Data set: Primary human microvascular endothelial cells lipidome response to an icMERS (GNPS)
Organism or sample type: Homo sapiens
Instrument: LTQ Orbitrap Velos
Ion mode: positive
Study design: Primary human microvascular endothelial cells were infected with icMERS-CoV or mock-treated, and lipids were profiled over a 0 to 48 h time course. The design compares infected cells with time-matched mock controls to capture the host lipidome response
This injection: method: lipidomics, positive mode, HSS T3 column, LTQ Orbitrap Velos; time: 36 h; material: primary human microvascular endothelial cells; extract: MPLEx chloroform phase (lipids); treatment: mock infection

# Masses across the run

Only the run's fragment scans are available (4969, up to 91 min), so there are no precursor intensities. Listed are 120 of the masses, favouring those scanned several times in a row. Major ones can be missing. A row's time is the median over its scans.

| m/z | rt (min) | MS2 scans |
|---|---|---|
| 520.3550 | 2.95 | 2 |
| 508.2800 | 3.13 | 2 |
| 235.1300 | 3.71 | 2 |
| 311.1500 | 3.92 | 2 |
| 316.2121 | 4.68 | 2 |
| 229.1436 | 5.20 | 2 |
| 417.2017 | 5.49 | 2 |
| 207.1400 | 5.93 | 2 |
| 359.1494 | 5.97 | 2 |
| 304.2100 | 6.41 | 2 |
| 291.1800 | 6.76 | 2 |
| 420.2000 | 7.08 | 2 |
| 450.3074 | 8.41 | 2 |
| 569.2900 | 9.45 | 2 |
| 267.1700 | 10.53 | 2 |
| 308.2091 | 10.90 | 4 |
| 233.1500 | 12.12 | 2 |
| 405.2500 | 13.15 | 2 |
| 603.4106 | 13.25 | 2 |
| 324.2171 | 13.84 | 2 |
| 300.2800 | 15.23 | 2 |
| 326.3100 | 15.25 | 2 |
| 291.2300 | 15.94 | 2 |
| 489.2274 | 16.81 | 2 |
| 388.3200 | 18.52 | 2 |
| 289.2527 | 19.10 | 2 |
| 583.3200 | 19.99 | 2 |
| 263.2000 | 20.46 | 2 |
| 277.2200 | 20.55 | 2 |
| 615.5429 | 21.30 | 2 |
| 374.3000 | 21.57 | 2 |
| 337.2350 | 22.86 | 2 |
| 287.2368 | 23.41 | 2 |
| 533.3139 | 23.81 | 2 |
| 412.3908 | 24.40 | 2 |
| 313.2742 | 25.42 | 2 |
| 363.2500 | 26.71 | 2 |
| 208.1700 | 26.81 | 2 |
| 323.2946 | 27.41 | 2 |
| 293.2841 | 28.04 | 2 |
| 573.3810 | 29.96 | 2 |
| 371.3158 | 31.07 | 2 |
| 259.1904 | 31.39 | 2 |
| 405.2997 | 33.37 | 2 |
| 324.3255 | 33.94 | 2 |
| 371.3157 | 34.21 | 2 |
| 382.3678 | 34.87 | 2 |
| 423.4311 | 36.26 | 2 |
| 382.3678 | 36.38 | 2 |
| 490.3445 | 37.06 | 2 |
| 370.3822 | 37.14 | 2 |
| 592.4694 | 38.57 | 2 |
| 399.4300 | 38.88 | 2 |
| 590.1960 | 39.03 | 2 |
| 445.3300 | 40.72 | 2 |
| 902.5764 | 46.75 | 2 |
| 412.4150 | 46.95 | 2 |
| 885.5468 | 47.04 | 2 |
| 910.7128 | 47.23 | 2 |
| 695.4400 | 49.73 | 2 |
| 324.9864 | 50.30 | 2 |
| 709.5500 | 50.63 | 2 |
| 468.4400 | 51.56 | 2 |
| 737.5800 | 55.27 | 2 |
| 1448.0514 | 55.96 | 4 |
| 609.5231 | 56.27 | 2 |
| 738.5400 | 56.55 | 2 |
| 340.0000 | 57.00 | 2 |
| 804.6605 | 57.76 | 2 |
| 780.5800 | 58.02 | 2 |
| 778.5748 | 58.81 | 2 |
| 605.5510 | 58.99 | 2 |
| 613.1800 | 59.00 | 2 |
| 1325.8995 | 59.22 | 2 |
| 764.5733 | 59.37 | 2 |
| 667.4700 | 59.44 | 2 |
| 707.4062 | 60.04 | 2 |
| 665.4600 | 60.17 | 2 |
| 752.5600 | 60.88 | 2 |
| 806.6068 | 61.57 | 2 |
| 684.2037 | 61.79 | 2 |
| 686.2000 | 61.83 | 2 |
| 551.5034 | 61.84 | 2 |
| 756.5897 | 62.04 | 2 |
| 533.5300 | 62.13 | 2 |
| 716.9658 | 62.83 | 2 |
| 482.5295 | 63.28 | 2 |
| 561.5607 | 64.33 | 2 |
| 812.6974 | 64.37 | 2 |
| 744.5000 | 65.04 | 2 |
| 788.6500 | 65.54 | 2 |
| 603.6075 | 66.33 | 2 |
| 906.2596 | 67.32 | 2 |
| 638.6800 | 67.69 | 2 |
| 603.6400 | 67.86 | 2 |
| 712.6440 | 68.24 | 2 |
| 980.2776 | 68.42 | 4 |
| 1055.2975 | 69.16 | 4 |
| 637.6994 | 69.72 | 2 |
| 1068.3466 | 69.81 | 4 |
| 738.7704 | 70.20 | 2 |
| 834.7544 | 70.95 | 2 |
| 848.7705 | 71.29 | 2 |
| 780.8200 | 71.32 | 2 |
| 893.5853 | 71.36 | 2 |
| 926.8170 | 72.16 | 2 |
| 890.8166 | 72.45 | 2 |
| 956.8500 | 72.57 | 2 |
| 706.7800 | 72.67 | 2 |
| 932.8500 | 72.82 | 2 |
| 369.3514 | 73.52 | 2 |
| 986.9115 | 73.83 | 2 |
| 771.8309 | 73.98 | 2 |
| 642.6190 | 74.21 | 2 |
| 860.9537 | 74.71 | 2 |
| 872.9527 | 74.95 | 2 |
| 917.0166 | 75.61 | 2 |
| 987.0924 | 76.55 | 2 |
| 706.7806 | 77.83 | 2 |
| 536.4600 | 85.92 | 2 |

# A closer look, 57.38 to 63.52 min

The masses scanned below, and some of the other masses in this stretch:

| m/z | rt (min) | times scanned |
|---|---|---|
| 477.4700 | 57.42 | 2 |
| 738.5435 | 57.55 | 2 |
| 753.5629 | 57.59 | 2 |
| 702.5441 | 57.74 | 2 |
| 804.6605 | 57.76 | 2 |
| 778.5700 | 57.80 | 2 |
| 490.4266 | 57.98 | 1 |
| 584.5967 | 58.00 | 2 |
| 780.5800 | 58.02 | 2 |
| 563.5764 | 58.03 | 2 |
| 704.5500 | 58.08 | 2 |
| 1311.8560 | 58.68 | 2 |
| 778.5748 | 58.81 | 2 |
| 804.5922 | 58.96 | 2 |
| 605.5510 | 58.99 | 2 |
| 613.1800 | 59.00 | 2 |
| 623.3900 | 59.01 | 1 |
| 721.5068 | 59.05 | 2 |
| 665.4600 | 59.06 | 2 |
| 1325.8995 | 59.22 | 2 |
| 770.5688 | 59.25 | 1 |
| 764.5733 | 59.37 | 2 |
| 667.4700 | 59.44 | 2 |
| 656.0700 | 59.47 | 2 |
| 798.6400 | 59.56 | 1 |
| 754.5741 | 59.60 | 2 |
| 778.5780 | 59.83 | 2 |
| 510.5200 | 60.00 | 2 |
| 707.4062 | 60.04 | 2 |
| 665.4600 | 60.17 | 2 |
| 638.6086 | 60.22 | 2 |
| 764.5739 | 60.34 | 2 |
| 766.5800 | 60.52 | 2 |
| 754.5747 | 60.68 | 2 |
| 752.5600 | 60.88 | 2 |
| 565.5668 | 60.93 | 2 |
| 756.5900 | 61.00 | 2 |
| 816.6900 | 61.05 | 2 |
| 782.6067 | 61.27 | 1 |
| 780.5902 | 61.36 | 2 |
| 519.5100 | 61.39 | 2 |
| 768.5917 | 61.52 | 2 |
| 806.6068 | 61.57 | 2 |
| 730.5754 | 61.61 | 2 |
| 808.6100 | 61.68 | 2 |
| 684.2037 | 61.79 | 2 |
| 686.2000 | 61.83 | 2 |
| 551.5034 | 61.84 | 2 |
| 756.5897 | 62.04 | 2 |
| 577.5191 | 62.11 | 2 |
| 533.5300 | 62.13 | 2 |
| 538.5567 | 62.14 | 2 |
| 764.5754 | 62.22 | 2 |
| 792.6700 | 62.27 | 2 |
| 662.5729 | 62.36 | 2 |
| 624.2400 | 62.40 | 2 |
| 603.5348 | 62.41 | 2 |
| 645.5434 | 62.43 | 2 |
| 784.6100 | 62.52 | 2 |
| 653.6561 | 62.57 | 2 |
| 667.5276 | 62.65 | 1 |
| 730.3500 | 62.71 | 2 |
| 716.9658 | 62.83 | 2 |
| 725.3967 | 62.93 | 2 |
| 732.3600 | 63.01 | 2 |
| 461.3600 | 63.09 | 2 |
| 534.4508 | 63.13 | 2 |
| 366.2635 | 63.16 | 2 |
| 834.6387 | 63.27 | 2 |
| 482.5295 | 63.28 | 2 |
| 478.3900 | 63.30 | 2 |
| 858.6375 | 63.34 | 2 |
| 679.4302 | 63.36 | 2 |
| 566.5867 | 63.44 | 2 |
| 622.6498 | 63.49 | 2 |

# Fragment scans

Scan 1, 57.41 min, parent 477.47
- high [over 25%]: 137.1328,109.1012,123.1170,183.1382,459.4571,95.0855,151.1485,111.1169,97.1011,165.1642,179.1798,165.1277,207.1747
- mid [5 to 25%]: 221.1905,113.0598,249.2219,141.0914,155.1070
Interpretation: Small ions: 165.1642 C12H21+, 165.1277 C11H17O+, 155.1070 C9H15O2+, 151.1485 C11H19+, 141.0914 C8H13O2+, 137.1328 C10H17+, 123.1170 C9H15+, 111.1169 C8H15+, 109.1012 C8H13+, 97.1011 C7H13+, 95.0855 C7H11+.

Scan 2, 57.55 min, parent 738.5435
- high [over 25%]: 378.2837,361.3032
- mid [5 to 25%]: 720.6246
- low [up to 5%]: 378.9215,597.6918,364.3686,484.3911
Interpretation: Unknown.

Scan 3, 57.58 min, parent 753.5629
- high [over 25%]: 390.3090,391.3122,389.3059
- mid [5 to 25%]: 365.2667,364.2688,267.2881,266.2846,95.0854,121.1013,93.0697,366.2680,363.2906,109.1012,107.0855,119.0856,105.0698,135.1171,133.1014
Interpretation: Small ions: 135.1171 C10H15+, 133.1014 C10H13+, 121.1013 C9H13+, 119.0856 C9H11+, 109.1012 C8H13+, 107.0855 C8H11+, 105.0698 C8H9+, 95.0854 C7H11+, 93.0697 C7H9+.

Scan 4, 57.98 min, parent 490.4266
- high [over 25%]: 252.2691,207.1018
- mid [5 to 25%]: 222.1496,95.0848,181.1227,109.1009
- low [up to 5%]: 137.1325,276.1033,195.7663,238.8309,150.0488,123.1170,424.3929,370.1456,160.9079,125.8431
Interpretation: Small ions: 109.1009 C8H13+, 95.0848 C7H11+.

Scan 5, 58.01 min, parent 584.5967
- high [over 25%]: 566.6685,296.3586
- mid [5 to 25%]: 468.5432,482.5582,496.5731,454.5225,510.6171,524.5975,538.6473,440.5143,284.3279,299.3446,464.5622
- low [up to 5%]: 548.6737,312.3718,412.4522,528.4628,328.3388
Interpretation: Likely inorganic or metal-containing ion. Confidence 0.65.

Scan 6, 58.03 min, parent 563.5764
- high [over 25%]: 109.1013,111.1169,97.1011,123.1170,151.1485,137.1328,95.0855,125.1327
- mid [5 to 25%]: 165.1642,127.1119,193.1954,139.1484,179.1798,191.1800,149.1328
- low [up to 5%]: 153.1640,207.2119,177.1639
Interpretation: Small ions: 165.1642 C12H21+, 151.1485 C11H19+, 149.1328 C11H17+, 139.1484 C10H19+, 137.1328 C10H17+, 127.1119 C8H15O+, 125.1327 C9H17+, 123.1170 C9H15+, 111.1169 C8H15+, 109.1013 C8H13+, 97.1011 C7H13+, 95.0855 C7H11+.

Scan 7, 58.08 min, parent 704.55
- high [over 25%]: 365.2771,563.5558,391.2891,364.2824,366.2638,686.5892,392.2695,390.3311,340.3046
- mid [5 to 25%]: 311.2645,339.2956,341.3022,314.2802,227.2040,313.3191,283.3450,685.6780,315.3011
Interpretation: Best ion formula, uncertain: C39H77NO7P+. The selected precursor is its M+2 isotope peak.

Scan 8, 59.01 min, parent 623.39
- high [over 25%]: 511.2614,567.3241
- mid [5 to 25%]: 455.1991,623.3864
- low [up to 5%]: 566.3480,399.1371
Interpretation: Unknown.

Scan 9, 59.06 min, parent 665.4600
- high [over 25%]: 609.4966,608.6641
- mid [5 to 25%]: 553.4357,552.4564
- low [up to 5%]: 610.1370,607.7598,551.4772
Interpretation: Best ion formula, uncertain: C42H64O4P+. The selected precursor is its M+2 isotope peak.

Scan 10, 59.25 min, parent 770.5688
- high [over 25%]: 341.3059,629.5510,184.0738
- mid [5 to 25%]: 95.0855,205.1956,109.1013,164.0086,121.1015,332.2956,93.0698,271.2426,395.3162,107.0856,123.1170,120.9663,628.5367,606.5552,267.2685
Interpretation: Small ions: 123.1170 C9H15+, 121.1015 C9H13+, 109.1013 C8H13+, 107.0856 C8H11+, 95.0855 C7H11+, 93.0698 C7H9+.

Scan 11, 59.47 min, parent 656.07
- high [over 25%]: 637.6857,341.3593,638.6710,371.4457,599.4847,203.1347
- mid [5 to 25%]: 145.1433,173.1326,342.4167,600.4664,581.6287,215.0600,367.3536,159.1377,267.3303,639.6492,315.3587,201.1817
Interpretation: Small ions: 173.1326 C13H17+.

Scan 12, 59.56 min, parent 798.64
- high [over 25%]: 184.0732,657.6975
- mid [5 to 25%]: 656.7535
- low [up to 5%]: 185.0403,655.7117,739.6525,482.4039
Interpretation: Level 3: PC O-38:3 | C46H88NO7P | [M+H]+.
Annotated peaks:
  184.0732 = C5H15NO4P+

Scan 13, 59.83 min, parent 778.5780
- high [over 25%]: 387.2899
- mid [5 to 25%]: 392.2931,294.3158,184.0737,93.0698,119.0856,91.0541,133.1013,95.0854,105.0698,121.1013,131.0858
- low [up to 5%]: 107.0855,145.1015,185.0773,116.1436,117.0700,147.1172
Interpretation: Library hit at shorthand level: PE O-40:6 | C45H80NO7P | [M+H]+.
Annotated peaks:
  392.2931 = C20H43NO4P+
  387.2899 = C25H39O3+
  294.3158 = C20H40N+
  184.0737 = C5H15NO4P+
  147.1172 = C11H15+
  145.1015 = C11H13+
  133.1013 = C10H13+
  131.0858 = C10H11+
  121.1013 = C9H13+
  119.0856 = C9H11+
  117.0700 = C9H9+
  107.0855 = C8H11+
  105.0698 = C8H9+
  95.0854 = C7H11+
  93.0698 = C7H9+
  91.0541 = C7H7+

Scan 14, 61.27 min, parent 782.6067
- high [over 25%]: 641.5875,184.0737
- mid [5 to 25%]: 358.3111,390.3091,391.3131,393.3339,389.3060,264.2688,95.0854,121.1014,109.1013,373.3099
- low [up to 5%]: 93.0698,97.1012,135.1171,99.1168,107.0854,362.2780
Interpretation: Small ions: 121.1014 C9H13+, 109.1013 C8H13+, 95.0854 C7H11+.

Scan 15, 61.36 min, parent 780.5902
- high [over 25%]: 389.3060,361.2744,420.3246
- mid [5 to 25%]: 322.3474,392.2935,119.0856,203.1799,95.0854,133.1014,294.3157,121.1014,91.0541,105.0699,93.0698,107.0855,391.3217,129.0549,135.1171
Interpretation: PE O-40:5, C45H82NO7P, [M+H]+ (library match).
Annotated peaks:
  389.3060 = C25H41O3+
  361.2744 = C23H37O3+
  322.3474 = C22H44N+
  294.3157 = C20H40N+
  203.1799 = C15H23+
  135.1171 = C10H15+
  133.1014 = C10H13+
  129.0549 = C6H9O3+
  121.1014 = C9H13+
  119.0856 = C9H11+
  107.0855 = C8H11+
  95.0854 = C7H11+
  93.0698 = C7H9+
  91.0541 = C7H7+

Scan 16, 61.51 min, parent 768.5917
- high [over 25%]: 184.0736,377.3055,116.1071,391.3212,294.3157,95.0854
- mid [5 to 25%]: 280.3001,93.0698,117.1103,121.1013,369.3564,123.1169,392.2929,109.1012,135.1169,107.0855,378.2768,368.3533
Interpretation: Level 3: PC O-36:4 | C44H82NO7P | [M+H]+.
Annotated peaks:
  392.2929 = C20H43NO4P+
  391.3212 = C25H43O3+
  378.2768 = C19H41NO4P+
  377.3055 = C24H41O3+
  368.3533 = C23H46NO2+
  294.3157 = C20H40N+
  280.3001 = C19H38N+
  184.0736 = C5H15NO4P+
  135.1169 = C10H15+
  123.1169 = C9H15+
  121.1013 = C9H13+
  116.1071 = C6H14NO+
  109.1012 = C8H13+
  107.0855 = C8H11+
  95.0854 = C7H11+
  93.0698 = C7H9+

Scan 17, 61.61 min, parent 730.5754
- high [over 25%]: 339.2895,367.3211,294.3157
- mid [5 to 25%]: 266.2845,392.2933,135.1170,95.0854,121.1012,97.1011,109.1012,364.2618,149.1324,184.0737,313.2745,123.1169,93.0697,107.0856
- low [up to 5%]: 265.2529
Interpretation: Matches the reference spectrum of PE O-36:2: C41H80NO7P, ion [M+H]+.
Annotated peaks:
  367.3211 = C23H43O3+
  364.2618 = C18H39NO4P+
  339.2895 = C21H39O3+
  313.2745 = C19H37O3+
  294.3157 = C20H40N+
  266.2845 = C18H36N+
  265.2529 = C18H33O+
  184.0737 = C5H15NO4P+
  149.1324 = C11H17+
  135.1170 = C10H15+
  123.1169 = C9H15+
  121.1012 = C9H13+
  109.1012 = C8H13+
  107.0856 = C8H11+
  97.1011 = C7H13+
  95.0854 = C7H11+
  93.0697 = C7H9+

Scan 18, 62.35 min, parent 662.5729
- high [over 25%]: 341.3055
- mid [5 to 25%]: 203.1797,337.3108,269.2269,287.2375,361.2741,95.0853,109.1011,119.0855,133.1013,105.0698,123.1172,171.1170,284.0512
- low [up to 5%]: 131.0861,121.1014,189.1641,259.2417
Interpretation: Level 3: DG 18:0_20:4 | C41H72O5 | [M+NH4]+. Chain lengths come from the fragments; sn-positions and double-bond positions are open.
Annotated peaks:
  361.2741 = C23H37O3+
  341.3055 = C21H41O3+
  337.3108 = C22H41O2+
  287.2375 = C20H31O+
  269.2269 = C20H29+
  259.2417 = C19H31+
  203.1797 = C15H23+
  189.1641 = C14H21+
  171.1170 = C13H15+
  133.1013 = C10H13+
  131.0861 = C10H11+
  123.1172 = C9H15+
  121.1014 = C9H13+
  119.0855 = C9H11+
  109.1011 = C8H13+
  105.0698 = C8H9+
  95.0853 = C7H11+

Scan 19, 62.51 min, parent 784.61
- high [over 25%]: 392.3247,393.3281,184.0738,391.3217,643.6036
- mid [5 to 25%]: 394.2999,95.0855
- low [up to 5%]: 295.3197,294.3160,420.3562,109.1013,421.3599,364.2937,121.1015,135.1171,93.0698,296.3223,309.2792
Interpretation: Best ion formula, uncertain: C45H85NO7P+. The selected precursor is its M+2 isotope peak. Confidence 0.53.

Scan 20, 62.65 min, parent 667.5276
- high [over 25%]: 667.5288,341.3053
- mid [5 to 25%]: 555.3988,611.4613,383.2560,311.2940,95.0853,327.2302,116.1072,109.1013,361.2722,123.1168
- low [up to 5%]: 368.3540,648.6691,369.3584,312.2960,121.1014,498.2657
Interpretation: Small ions: 123.1168 C9H15+, 121.1014 C9H13+, 116.1072 C6H14NO+, 109.1013 C8H13+, 95.0853 C7H11+.

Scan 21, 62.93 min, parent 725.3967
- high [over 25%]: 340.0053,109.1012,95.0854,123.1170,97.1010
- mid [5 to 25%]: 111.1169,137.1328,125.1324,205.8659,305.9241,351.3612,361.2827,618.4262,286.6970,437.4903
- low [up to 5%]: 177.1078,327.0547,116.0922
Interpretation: Small ions: 137.1328 C10H17+, 125.1324 C9H17+, 123.1170 C9H15+, 111.1169 C8H15+, 109.1012 C8H13+, 97.1010 C7H13+, 95.0854 C7H11+.

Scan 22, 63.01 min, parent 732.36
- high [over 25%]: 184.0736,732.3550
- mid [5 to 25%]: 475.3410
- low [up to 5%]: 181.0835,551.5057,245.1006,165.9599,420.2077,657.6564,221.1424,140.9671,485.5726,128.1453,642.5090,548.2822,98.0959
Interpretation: Not annotated.

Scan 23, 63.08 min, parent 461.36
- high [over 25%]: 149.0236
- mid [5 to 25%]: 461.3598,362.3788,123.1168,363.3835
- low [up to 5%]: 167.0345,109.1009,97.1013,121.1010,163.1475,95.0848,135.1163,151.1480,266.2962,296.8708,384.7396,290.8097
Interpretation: Small ions: 123.1168 C9H15+.

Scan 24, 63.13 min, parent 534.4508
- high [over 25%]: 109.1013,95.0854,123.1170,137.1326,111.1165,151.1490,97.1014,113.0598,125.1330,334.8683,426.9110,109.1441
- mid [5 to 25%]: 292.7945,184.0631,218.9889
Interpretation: Small ions: 151.1490 C11H19+, 137.1326 C10H17+, 125.1330 C9H17+, 123.1170 C9H15+, 111.1165 C8H15+, 109.1013 C8H13+, 97.1014 C7H13+, 95.0854 C7H11+.

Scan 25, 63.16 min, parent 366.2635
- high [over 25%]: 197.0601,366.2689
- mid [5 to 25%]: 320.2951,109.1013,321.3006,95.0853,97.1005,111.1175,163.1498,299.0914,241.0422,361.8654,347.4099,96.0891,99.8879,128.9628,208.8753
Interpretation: Small ions: 111.1175 C8H15+, 109.1013 C8H13+, 97.1005 C7H13+, 95.0853 C7H11+.

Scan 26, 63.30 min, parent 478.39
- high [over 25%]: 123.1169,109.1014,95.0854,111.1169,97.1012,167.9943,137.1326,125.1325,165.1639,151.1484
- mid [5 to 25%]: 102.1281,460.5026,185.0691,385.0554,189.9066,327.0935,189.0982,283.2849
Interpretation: Small ions: 165.1639 C12H21+, 151.1484 C11H19+, 137.1326 C10H17+, 125.1325 C9H17+, 123.1169 C9H15+, 111.1169 C8H15+, 109.1014 C8H13+, 102.1281 C6H16N+, 97.1012 C7H13+, 95.0854 C7H11+.

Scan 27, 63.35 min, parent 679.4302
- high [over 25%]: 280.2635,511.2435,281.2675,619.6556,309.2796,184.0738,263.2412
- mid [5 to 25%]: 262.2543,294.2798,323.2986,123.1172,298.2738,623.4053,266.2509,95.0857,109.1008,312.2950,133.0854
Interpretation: Small ions: 123.1172 C9H15+, 109.1008 C8H13+, 95.0857 C7H11+.

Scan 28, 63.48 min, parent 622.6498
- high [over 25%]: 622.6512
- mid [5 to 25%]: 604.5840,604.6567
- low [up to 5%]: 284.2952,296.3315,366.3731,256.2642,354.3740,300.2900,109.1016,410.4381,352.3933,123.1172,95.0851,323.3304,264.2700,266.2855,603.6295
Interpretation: Small ions: 123.1172 C9H15+, 109.1016 C8H13+, 95.0851 C7H11+.

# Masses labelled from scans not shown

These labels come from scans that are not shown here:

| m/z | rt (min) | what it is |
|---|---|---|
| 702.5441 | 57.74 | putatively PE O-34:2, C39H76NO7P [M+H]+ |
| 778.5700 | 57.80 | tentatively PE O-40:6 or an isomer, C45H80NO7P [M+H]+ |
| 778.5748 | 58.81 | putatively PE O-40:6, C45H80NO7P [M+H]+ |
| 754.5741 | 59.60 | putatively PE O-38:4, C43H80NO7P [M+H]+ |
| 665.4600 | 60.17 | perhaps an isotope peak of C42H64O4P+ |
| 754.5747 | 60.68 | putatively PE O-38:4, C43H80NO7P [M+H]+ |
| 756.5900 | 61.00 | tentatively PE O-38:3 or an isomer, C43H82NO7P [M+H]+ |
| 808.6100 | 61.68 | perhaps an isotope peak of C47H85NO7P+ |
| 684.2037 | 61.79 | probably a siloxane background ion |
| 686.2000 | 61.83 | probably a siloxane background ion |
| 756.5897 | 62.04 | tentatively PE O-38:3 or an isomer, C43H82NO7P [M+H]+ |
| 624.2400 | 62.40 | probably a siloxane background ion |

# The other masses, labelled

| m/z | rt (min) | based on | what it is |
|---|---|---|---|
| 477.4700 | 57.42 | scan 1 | no label |
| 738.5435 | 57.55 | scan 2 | no label |
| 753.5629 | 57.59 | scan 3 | no label |
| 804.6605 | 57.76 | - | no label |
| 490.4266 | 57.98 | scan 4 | no label |
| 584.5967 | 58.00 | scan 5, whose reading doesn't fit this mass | no label |
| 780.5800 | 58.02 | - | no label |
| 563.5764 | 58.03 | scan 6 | no label |
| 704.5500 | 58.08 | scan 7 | perhaps an isotope peak of C39H77NO7P+ |
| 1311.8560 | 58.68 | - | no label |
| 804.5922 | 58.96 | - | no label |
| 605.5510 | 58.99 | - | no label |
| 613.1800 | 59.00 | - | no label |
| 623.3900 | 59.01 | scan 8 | no label |
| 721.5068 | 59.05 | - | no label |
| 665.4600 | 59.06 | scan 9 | perhaps an isotope peak of C42H64O4P+ |
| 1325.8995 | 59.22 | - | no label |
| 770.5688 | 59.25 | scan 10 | no label |
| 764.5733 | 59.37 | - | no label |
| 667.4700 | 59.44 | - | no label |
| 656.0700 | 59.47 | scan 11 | no label |
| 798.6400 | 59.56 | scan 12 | PC O-38:3, C46H88NO7P [M+H]+ |
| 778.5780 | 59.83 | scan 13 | putatively PE O-40:6, C45H80NO7P [M+H]+ |
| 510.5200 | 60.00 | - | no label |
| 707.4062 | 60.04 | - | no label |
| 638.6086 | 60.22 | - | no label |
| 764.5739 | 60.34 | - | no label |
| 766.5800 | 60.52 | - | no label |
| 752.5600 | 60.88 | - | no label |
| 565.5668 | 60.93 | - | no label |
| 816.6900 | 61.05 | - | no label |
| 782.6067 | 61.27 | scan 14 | no label |
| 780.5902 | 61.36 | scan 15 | putatively PE O-40:5, C45H82NO7P [M+H]+ |
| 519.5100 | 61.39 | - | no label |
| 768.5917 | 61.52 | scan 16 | PC O-36:4, C44H82NO7P [M+H]+ |
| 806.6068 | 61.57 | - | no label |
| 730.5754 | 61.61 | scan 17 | putatively PE O-36:2, C41H80NO7P [M+H]+ |
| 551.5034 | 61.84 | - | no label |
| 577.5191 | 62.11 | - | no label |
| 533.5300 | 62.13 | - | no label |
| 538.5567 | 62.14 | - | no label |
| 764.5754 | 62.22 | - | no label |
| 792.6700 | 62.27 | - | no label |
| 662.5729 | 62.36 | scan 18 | DG 18:0_20:4, C41H72O5 [M+NH4]+ |
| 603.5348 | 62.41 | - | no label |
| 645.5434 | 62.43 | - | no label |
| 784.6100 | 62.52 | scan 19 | perhaps an isotope peak of C45H85NO7P+ |
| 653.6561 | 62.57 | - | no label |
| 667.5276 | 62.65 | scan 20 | no label |
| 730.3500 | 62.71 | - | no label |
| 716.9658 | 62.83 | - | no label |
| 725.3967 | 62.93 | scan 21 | no label |
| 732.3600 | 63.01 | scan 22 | no label |
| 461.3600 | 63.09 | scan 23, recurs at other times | no label (perhaps background, or a peak's tail) |
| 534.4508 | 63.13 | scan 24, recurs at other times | no label (perhaps background, or a peak's tail) |
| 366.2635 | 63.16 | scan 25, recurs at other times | no label (perhaps background, or a peak's tail) |
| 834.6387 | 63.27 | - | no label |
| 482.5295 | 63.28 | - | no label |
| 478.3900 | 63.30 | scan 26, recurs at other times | no label (perhaps background, or a peak's tail) |
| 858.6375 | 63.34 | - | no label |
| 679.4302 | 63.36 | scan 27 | no label |
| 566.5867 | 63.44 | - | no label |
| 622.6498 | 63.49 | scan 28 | no label |